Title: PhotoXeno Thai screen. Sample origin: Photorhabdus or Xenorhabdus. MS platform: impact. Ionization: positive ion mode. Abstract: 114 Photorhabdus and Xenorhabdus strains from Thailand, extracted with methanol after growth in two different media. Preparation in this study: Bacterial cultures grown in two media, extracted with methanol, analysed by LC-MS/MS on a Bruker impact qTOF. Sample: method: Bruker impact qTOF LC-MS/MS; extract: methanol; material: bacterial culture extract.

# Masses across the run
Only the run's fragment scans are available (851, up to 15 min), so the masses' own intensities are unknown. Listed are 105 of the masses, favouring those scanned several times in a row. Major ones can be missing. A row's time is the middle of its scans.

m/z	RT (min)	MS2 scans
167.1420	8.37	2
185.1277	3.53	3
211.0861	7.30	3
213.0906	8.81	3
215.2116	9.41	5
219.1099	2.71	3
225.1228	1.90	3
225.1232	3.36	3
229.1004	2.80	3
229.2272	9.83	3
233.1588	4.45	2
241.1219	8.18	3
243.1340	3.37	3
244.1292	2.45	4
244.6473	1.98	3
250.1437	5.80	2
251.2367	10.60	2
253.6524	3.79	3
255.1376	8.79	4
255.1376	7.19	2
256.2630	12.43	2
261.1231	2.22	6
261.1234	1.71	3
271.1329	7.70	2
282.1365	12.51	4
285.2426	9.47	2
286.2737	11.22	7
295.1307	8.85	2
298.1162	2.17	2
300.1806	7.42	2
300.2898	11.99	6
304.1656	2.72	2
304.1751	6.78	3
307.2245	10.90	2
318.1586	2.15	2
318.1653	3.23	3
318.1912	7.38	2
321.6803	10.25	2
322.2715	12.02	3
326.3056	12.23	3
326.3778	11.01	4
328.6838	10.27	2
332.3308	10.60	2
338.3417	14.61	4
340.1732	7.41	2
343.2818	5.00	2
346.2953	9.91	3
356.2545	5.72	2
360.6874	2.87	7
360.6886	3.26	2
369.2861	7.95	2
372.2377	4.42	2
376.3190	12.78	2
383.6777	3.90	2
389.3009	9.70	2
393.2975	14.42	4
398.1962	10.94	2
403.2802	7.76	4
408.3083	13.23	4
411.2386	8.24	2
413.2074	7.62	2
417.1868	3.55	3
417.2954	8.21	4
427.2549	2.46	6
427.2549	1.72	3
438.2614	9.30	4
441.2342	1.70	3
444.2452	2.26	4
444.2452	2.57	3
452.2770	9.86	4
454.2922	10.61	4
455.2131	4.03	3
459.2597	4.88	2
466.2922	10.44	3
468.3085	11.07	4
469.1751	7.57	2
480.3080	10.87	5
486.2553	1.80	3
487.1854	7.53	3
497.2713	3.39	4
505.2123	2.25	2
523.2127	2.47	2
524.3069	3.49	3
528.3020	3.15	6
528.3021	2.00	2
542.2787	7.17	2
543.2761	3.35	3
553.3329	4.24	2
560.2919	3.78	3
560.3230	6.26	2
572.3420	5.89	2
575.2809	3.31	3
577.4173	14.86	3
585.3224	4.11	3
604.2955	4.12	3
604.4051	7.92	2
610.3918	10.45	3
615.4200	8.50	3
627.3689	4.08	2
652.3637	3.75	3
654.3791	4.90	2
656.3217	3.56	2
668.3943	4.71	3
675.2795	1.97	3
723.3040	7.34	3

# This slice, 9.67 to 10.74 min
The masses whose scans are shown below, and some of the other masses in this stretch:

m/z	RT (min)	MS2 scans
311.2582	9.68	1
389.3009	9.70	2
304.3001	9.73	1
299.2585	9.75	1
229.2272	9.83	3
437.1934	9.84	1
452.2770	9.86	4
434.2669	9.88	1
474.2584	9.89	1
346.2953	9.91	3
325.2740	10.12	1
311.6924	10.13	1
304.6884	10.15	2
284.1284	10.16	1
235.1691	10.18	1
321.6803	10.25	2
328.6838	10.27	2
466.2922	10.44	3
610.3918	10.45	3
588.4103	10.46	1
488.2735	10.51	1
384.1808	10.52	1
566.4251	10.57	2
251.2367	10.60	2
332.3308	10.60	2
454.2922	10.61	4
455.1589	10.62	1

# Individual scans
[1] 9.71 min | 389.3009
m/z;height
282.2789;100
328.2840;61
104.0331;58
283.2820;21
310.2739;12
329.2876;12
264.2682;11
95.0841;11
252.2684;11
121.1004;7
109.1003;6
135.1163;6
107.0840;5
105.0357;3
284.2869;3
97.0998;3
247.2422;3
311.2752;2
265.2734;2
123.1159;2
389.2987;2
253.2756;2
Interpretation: Small ions: 104.0331 C3H6NO3+. Tentative formulas, best first: C20H41N2O5+, score 0.10. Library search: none.

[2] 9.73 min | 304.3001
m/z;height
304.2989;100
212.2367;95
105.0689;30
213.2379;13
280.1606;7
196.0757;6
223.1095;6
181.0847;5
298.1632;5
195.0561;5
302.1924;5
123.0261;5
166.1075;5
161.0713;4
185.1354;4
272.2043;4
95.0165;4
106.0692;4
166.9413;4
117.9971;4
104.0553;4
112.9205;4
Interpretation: [M]+ of C21H38N; a weak lead is Benzododecinium, CCCCCCCCCCCC[N+](C)(C)Cc1ccccc1 or something close to it. Class: Benzene and substituted derivatives.
Fragment ions:
m/z 304.2989 precursor
m/z 212.2367 C14H30N+ (C7H8 lost)
m/z 105.0689 C8H9+ (C13H29N lost)

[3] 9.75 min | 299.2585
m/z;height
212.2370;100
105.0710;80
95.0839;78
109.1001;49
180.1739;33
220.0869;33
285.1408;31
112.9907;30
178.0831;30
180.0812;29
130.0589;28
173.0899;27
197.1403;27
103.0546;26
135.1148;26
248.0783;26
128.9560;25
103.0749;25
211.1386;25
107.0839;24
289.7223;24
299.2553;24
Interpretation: Tentative composition C18H35O3+. This scan alone may not settle the call. Some main peaks are unassigned, so the spectrum may be mixed.

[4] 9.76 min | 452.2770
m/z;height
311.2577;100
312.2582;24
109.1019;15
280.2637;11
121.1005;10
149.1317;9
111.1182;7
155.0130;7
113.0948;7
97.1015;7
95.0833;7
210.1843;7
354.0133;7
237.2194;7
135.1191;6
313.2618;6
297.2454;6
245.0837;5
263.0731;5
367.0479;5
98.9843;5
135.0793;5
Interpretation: Lipid LPE 16:1 (C21H42NO7P, [M+H]+); chains and positions are not fixed.
Fragment ions:
m/z 311.2577 C19H35O3+ (C2H8NO4P lost)
m/z 280.2637 C18H34NO+ (C3H9O6P lost)
m/z 237.2194 C16H29O+
m/z 210.1843 C13H24NO+
m/z 149.1317 C11H17+
m/z 135.0793 C9H11O+
m/z 121.1005 C9H13+
m/z 113.0948 C7H13O+
m/z 109.1019 C8H13+
m/z 98.9843 H4O4P+
m/z 97.1015 C7H13+
m/z 95.0833 C7H11+

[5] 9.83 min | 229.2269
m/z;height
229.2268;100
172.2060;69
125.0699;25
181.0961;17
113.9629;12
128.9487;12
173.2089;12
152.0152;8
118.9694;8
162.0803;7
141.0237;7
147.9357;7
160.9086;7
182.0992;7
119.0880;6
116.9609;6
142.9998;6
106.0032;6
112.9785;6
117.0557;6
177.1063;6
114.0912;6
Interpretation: The ion is C13H29N2O+. This scan alone may not settle the call.

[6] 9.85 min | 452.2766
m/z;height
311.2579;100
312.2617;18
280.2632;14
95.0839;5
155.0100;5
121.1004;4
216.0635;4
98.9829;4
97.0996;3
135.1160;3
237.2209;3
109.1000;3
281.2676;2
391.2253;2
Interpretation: [M+H]+ of LPE 16:1, C21H42NO7P (rule-based lipid annotation). The chain is known only by its carbons and double bonds.
Fragment ions:
m/z 311.2579 C19H35O3+ (C2H8NO4P lost)
m/z 280.2632 C18H34NO+ (C3H9O6P lost)
m/z 121.1004 C9H13+
m/z 95.0839 C7H11+

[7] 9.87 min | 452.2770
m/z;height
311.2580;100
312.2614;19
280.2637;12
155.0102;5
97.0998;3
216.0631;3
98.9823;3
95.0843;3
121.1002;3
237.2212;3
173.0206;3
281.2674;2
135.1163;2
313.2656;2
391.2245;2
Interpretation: Lipid LPE 16:1 (C21H42NO7P, [M+H]+); chains and positions are not fixed.
Fragment ions:
m/z 311.2580 C19H35O3+ (C2H8NO4P lost)
m/z 280.2637 C18H34NO+ (C3H9O6P lost)

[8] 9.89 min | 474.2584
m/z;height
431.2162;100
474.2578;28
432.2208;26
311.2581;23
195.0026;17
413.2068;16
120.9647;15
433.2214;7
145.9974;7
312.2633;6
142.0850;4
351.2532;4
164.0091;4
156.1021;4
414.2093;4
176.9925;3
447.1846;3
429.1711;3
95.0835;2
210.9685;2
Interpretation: Appears at about the same time as scan 4, and together they fit one molecule, C21H42NO7P, as [M+H]+ there and [M+Na]+ here. A weak lead: LPE 16:1, C21H42NO7P, [M+Na]+.
Fragment ions:
m/z 474.2578 precursor
m/z 431.2162 C19H37NaO7P+ (C2H5N lost)
m/z 413.2068 C19H35NaO6P+ (C2H7NO lost)
m/z 311.2581 C19H35O3+ (C2H7NNaO4P lost)
m/z 142.0850 C7H12NO2+

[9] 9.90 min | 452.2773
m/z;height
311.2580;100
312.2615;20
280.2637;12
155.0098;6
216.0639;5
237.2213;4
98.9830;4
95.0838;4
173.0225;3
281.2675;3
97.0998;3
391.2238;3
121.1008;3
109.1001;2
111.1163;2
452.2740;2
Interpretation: Lipid LPE 16:1 (C21H42NO7P, [M+H]+); chains and positions are not fixed.
Fragment ions:
m/z 452.2740 precursor
m/z 311.2580 C19H35O3+ (C2H8NO4P lost)
m/z 280.2637 C18H34NO+ (C3H9O6P lost)
m/z 237.2213 C16H29O+

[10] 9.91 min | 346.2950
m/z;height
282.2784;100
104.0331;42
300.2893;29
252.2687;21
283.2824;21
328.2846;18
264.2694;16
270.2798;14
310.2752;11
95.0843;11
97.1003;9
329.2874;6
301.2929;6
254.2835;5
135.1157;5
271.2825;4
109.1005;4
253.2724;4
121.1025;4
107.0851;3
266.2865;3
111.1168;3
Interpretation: Tentative composition C19H40NO4+. This scan alone may not settle the call.
Fragment ions:
m/z 328.2846 C19H38NO3+ (H2O lost)
m/z 310.2752 C19H36NO2+ (2 H2O lost)
m/z 300.2893 C18H38NO2+ (CH2O2 lost)
m/z 282.2784 C18H36NO+ (CH2O2 + H2O lost)
m/z 270.2798 C17H36NO+ (C2H4O3 lost)
m/z 264.2694 C18H34N+
m/z 254.2835 C17H36N+ (C2H4O4 lost)
m/z 252.2687 C17H34N+ (C2H6O4 lost)
m/z 135.1157 C10H15+
m/z 104.0331 C3H6NO3+
m/z 97.1003 C7H13+
m/z 95.0843 C7H11+

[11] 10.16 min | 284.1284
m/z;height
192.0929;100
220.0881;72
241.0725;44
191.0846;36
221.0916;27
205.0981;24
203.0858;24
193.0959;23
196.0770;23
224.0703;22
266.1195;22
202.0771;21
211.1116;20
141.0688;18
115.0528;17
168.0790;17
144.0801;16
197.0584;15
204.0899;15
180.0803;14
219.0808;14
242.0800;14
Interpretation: Tentative composition C17H18NO3+.
Fragment ions:
m/z 242.0800 C14H12NO3+ (C3H6 lost)
m/z 224.0703 C14H10NO2+ (C3H8O lost)
m/z 219.0808 C16H11O+
m/z 211.1116 C15H15O+ (C2H3NO2 lost)
m/z 205.0981 C16H13+ (CH5NO3 lost)
m/z 203.0858 C16H11+
m/z 197.0584 C13H9O2+ (C4H9NO lost)
m/z 191.0846 C15H11+ (C2H7NO3 lost)
m/z 180.0803 C13H10N+ (C4H8O3 lost)
m/z 168.0790 C12H10N+ (C5H8O3 lost)
m/z 144.0801 C10H10N+ (C7H8O3 lost)
m/z 141.0688 C11H9+ (C6H9NO3 lost)
m/z 115.0528 C9H7+ (C8H11NO3 lost)

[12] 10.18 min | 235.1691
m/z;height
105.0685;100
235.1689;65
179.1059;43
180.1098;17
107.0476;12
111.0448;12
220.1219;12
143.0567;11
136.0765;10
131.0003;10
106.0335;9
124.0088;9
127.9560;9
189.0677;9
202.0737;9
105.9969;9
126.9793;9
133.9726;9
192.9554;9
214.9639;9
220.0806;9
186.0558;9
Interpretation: Tentative composition C15H23O2+.
Fragment ions:
m/z 235.1689 precursor
m/z 179.1059 C11H15O2+ (C4H8 lost)
m/z 111.0448 C6H7O2+ (C9H16 lost)
m/z 107.0476 C7H7O+ (C8H16O lost)
m/z 105.0685 C8H9+ (C7H14O2 lost)
Candidates for C15H22O2 [M+H]+, with the chance of each:
2-Phenylethyl heptanoate, CCCCCCC(=O)OCCc1ccccc1, p=7%
6-(4-methylphenyl)hexyl acetate, CC(=O)OCCCCCCc1ccc(C)cc1, p=3%
not listed, p=90%

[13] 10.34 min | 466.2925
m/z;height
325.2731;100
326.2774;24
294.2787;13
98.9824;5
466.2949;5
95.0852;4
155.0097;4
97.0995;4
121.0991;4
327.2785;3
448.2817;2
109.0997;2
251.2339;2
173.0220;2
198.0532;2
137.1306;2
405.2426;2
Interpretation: lysophosphatidylethanolamine; LPE 17:1; C22H44NO7P; [M+H]+.
Fragment ions:
m/z 325.2731 C20H37O3+ (C2H8NO4P lost)
m/z 294.2787 C19H36NO+ (C3H9O6P lost)
m/z 155.0097 C3H8O5P+
m/z 98.9824 H4O4P+
m/z 97.0995 C7H13+
m/z 95.0852 C7H11+

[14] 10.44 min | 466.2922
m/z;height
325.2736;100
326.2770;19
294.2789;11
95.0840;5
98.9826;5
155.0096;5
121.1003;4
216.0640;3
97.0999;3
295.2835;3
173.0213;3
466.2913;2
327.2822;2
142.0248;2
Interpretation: Lipid: LPE 17:1 (C22H44NO7P, [M+H]+). Double-bond position and branching are not determined.
Fragment ions:
m/z 466.2913 precursor
m/z 325.2736 C20H37O3+ (C2H8NO4P lost)
m/z 294.2789 C19H36NO+ (C3H9O6P lost)
m/z 155.0096 C3H8O5P+
m/z 98.9826 H4O4P+
m/z 95.0840 C7H11+

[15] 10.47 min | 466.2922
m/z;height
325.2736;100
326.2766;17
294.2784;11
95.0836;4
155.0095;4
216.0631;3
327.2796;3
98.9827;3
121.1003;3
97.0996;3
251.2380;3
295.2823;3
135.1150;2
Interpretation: lysophosphatidylethanolamine; LPE 17:1; C22H44NO7P; [M+H]+.
Fragment ions:
m/z 325.2736 C20H37O3+ (C2H8NO4P lost)
m/z 294.2784 C19H36NO+ (C3H9O6P lost)

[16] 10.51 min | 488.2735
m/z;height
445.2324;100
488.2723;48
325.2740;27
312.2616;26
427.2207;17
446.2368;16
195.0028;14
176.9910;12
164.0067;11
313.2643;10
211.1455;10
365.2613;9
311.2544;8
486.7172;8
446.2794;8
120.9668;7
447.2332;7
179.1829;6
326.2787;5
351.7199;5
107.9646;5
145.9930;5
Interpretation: Appears at about the same time as scan 13, and the two masses fit one molecule, C22H44NO7P, as [M+H]+ there and [M+Na]+ here. A weak lead: LPE 17:1, C22H44NO7P, [M+Na]+.
Fragment ions:
m/z 488.2723 precursor
m/z 445.2324 C20H39NaO7P+ (C2H5N lost)
m/z 427.2207 C20H37NaO6P+ (C2H7NO lost)
m/z 365.2613 C20H38NaO4+ (C2H6NO3P lost)
m/z 325.2740 C20H37O3+ (C2H7NNaO4P lost)
m/z 176.9910 C3H7NaO5P+
m/z 164.0067 C2H8NNaO4P+
m/z 120.9668 C2H2O4P+

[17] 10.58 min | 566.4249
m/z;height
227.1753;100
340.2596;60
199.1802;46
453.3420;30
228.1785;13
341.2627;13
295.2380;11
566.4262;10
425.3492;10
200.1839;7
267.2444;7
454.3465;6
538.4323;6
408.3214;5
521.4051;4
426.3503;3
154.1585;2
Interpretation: Ion C30H56N5O5+, likely [M+H]+ of C30H55N5O5; structure open. Class: Carboxylic acids and derivatives.
Fragment ions:
m/z 566.4262 precursor
m/z 538.4323 C29H56N5O4+ (CO lost)
m/z 340.2596 C18H34N3O3+
m/z 199.1802 C11H23N2O+
Candidates for C30H55N5O5 [M+H]+, with the chance of each:
CC(C)CC1NC(=O)C(CC(C)C)NC(=O)C(CC(C)C)NC(=O)C(CC(C)C)NC(=O)C(CC(C)C)NC1=O, p=19%
Viscumamide, CCC(C)C1NC(=O)C(CC(C)C)NC(=O)C(C(C)CC)NC(=O)C(CC(C)C)NC(=O)C(CC(C)C)NC1=O, p=13%
Clavatustide C, CCC(C)C1NC(=O)C(CC(C)C)NC(=O)C(CC(C)C)NC(=O)C(CC(C)C)NC(=O)C(C(C)CC)NC1=O, p=7%
Cyclo-(L-Ile-Leu-Leu-Leu-Leu), CCC(C)C1NC(=O)C(CC(C)C)NC(=O)C(CC(C)C)NC(=O)C(CC(C)C)NC(=O)C(CC(C)C)NC1=O, p=7%
not listed, p=54%

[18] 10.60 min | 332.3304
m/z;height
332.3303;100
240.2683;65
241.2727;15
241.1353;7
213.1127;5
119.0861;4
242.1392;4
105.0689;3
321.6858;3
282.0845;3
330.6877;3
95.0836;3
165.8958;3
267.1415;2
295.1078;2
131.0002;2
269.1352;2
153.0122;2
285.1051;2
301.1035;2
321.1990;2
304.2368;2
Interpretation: [M]+ of C23H42N; a weak lead is Benzyl-dimethyl-tetradecylammonium, CCCCCCCCCCCCCC[N+](C)(C)Cc1ccccc1 or something close to it. Class: Benzene and substituted derivatives.
Fragment ions:
m/z 332.3303 precursor
m/z 240.2683 C16H34N+ (C7H8 lost)
m/z 119.0861 C9H11+
m/z 105.0689 C8H9+
m/z 95.0836 C7H11+

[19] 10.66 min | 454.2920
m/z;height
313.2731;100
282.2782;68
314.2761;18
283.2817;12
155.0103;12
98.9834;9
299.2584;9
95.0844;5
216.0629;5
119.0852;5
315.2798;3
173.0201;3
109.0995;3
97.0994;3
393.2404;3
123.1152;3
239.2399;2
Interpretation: LPE 16:0, C21H44NO7P, [M+H]+; lysophosphatidylethanolamine by its class-specific fragments.
Fragment ions:
m/z 313.2731 C19H37O3+ (C2H8NO4P lost)
m/z 299.2584 C18H35O3+ (C3H10NO4P lost)
m/z 282.2782 C18H36NO+ (C3H9O6P lost)
m/z 119.0852 C9H11+
m/z 98.9834 H4O4P+
m/z 95.0844 C7H11+

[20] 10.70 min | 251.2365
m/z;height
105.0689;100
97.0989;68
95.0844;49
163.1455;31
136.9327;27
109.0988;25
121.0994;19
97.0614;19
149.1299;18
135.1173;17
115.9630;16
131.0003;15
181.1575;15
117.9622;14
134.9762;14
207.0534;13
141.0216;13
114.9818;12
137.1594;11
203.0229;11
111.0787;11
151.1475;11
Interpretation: Tentative composition C17H31O+.
Fragment ions:
m/z 181.1575 C12H21O+ (C5H10 lost)
m/z 163.1455 C12H19+ (C5H12O lost)
m/z 151.1475 C11H19+ (C6H12O lost)
m/z 149.1299 C11H17+ (C6H14O lost)
m/z 135.1173 C10H15+ (C7H16O lost)
m/z 121.0994 C9H13+ (C8H18O lost)
m/z 111.0787 C7H11O+ (C10H20 lost)
m/z 109.0988 C8H13+ (C9H18O lost)
m/z 105.0689 C8H9+
m/z 97.0989 C7H13+ (C10H18O lost)
m/z 95.0844 C7H11+ (C10H20O lost)

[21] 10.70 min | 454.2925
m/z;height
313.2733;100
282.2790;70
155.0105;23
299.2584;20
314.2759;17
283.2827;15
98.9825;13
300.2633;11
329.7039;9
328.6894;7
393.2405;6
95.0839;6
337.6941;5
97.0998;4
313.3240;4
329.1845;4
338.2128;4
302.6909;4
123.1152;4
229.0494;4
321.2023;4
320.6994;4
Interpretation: Fragments are those of a lysophosphatidylethanolamine. Mass fits LPE 16:0, C21H44NO7P, as [M+H]+.
Fragment ions:
m/z 393.2405 C19H38O6P+ (C2H7NO lost)
m/z 313.2733 C19H37O3+ (C2H8NO4P lost)
m/z 299.2584 C18H35O3+ (C3H10NO4P lost)
m/z 282.2790 C18H36NO+ (C3H9O6P lost)
m/z 98.9825 H4O4P+
m/z 97.0998 C7H13+
m/z 95.0839 C7H11+

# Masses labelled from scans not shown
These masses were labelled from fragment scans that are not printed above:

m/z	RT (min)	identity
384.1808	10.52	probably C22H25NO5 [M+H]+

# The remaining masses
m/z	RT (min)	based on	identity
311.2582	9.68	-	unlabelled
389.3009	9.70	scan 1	unlabelled
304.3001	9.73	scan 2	tentatively Benzododecinium or an isomer, C21H38N [M]+, usually a lab contaminant
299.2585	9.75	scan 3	tentatively C18H35O3+ (the spectrum may be mixed)
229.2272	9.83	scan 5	probably C13H29N2O+
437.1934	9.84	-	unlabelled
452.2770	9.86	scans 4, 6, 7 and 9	LPE 16:1, C21H42NO7P [M+H]+
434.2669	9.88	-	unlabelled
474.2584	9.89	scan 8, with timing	probably [M+Na]+ of the molecule that gives 452.2770 (LPE 16:1)
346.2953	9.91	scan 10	tentatively C19H40NO4+
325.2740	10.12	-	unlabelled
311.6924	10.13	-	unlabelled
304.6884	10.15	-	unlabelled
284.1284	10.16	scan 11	tentatively C17H18NO3+
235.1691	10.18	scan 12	tentatively C15H23O2+
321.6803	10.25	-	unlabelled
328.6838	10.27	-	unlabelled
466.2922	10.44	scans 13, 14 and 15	LPE 17:1, C22H44NO7P [M+H]+
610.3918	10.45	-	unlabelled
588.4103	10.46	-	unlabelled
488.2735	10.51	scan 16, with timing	probably [M+Na]+ of the molecule that gives 466.2922 (LPE 17:1)
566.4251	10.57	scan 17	probably C30H55N5O5 [M+H]+
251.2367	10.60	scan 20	tentatively C17H31O+
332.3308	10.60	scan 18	tentatively Benzyl-dimethyl-tetradecylammonium or an isomer, C23H42N [M]+, usually a lab contaminant
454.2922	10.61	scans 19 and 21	LPE 16:0, C21H44NO7P [M+H]+
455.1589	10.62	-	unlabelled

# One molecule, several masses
- At 9.86 min, 2 masses probably come from one molecule, LPE 16:1 (C21H42NO7P): 452.2770 [M+H]+ and 474.2584 [M+Na]+.
- At 10.44 min, 2 masses probably come from one molecule, LPE 17:1 (C22H44NO7P): 466.2922 [M+H]+ and 488.2735 [M+Na]+.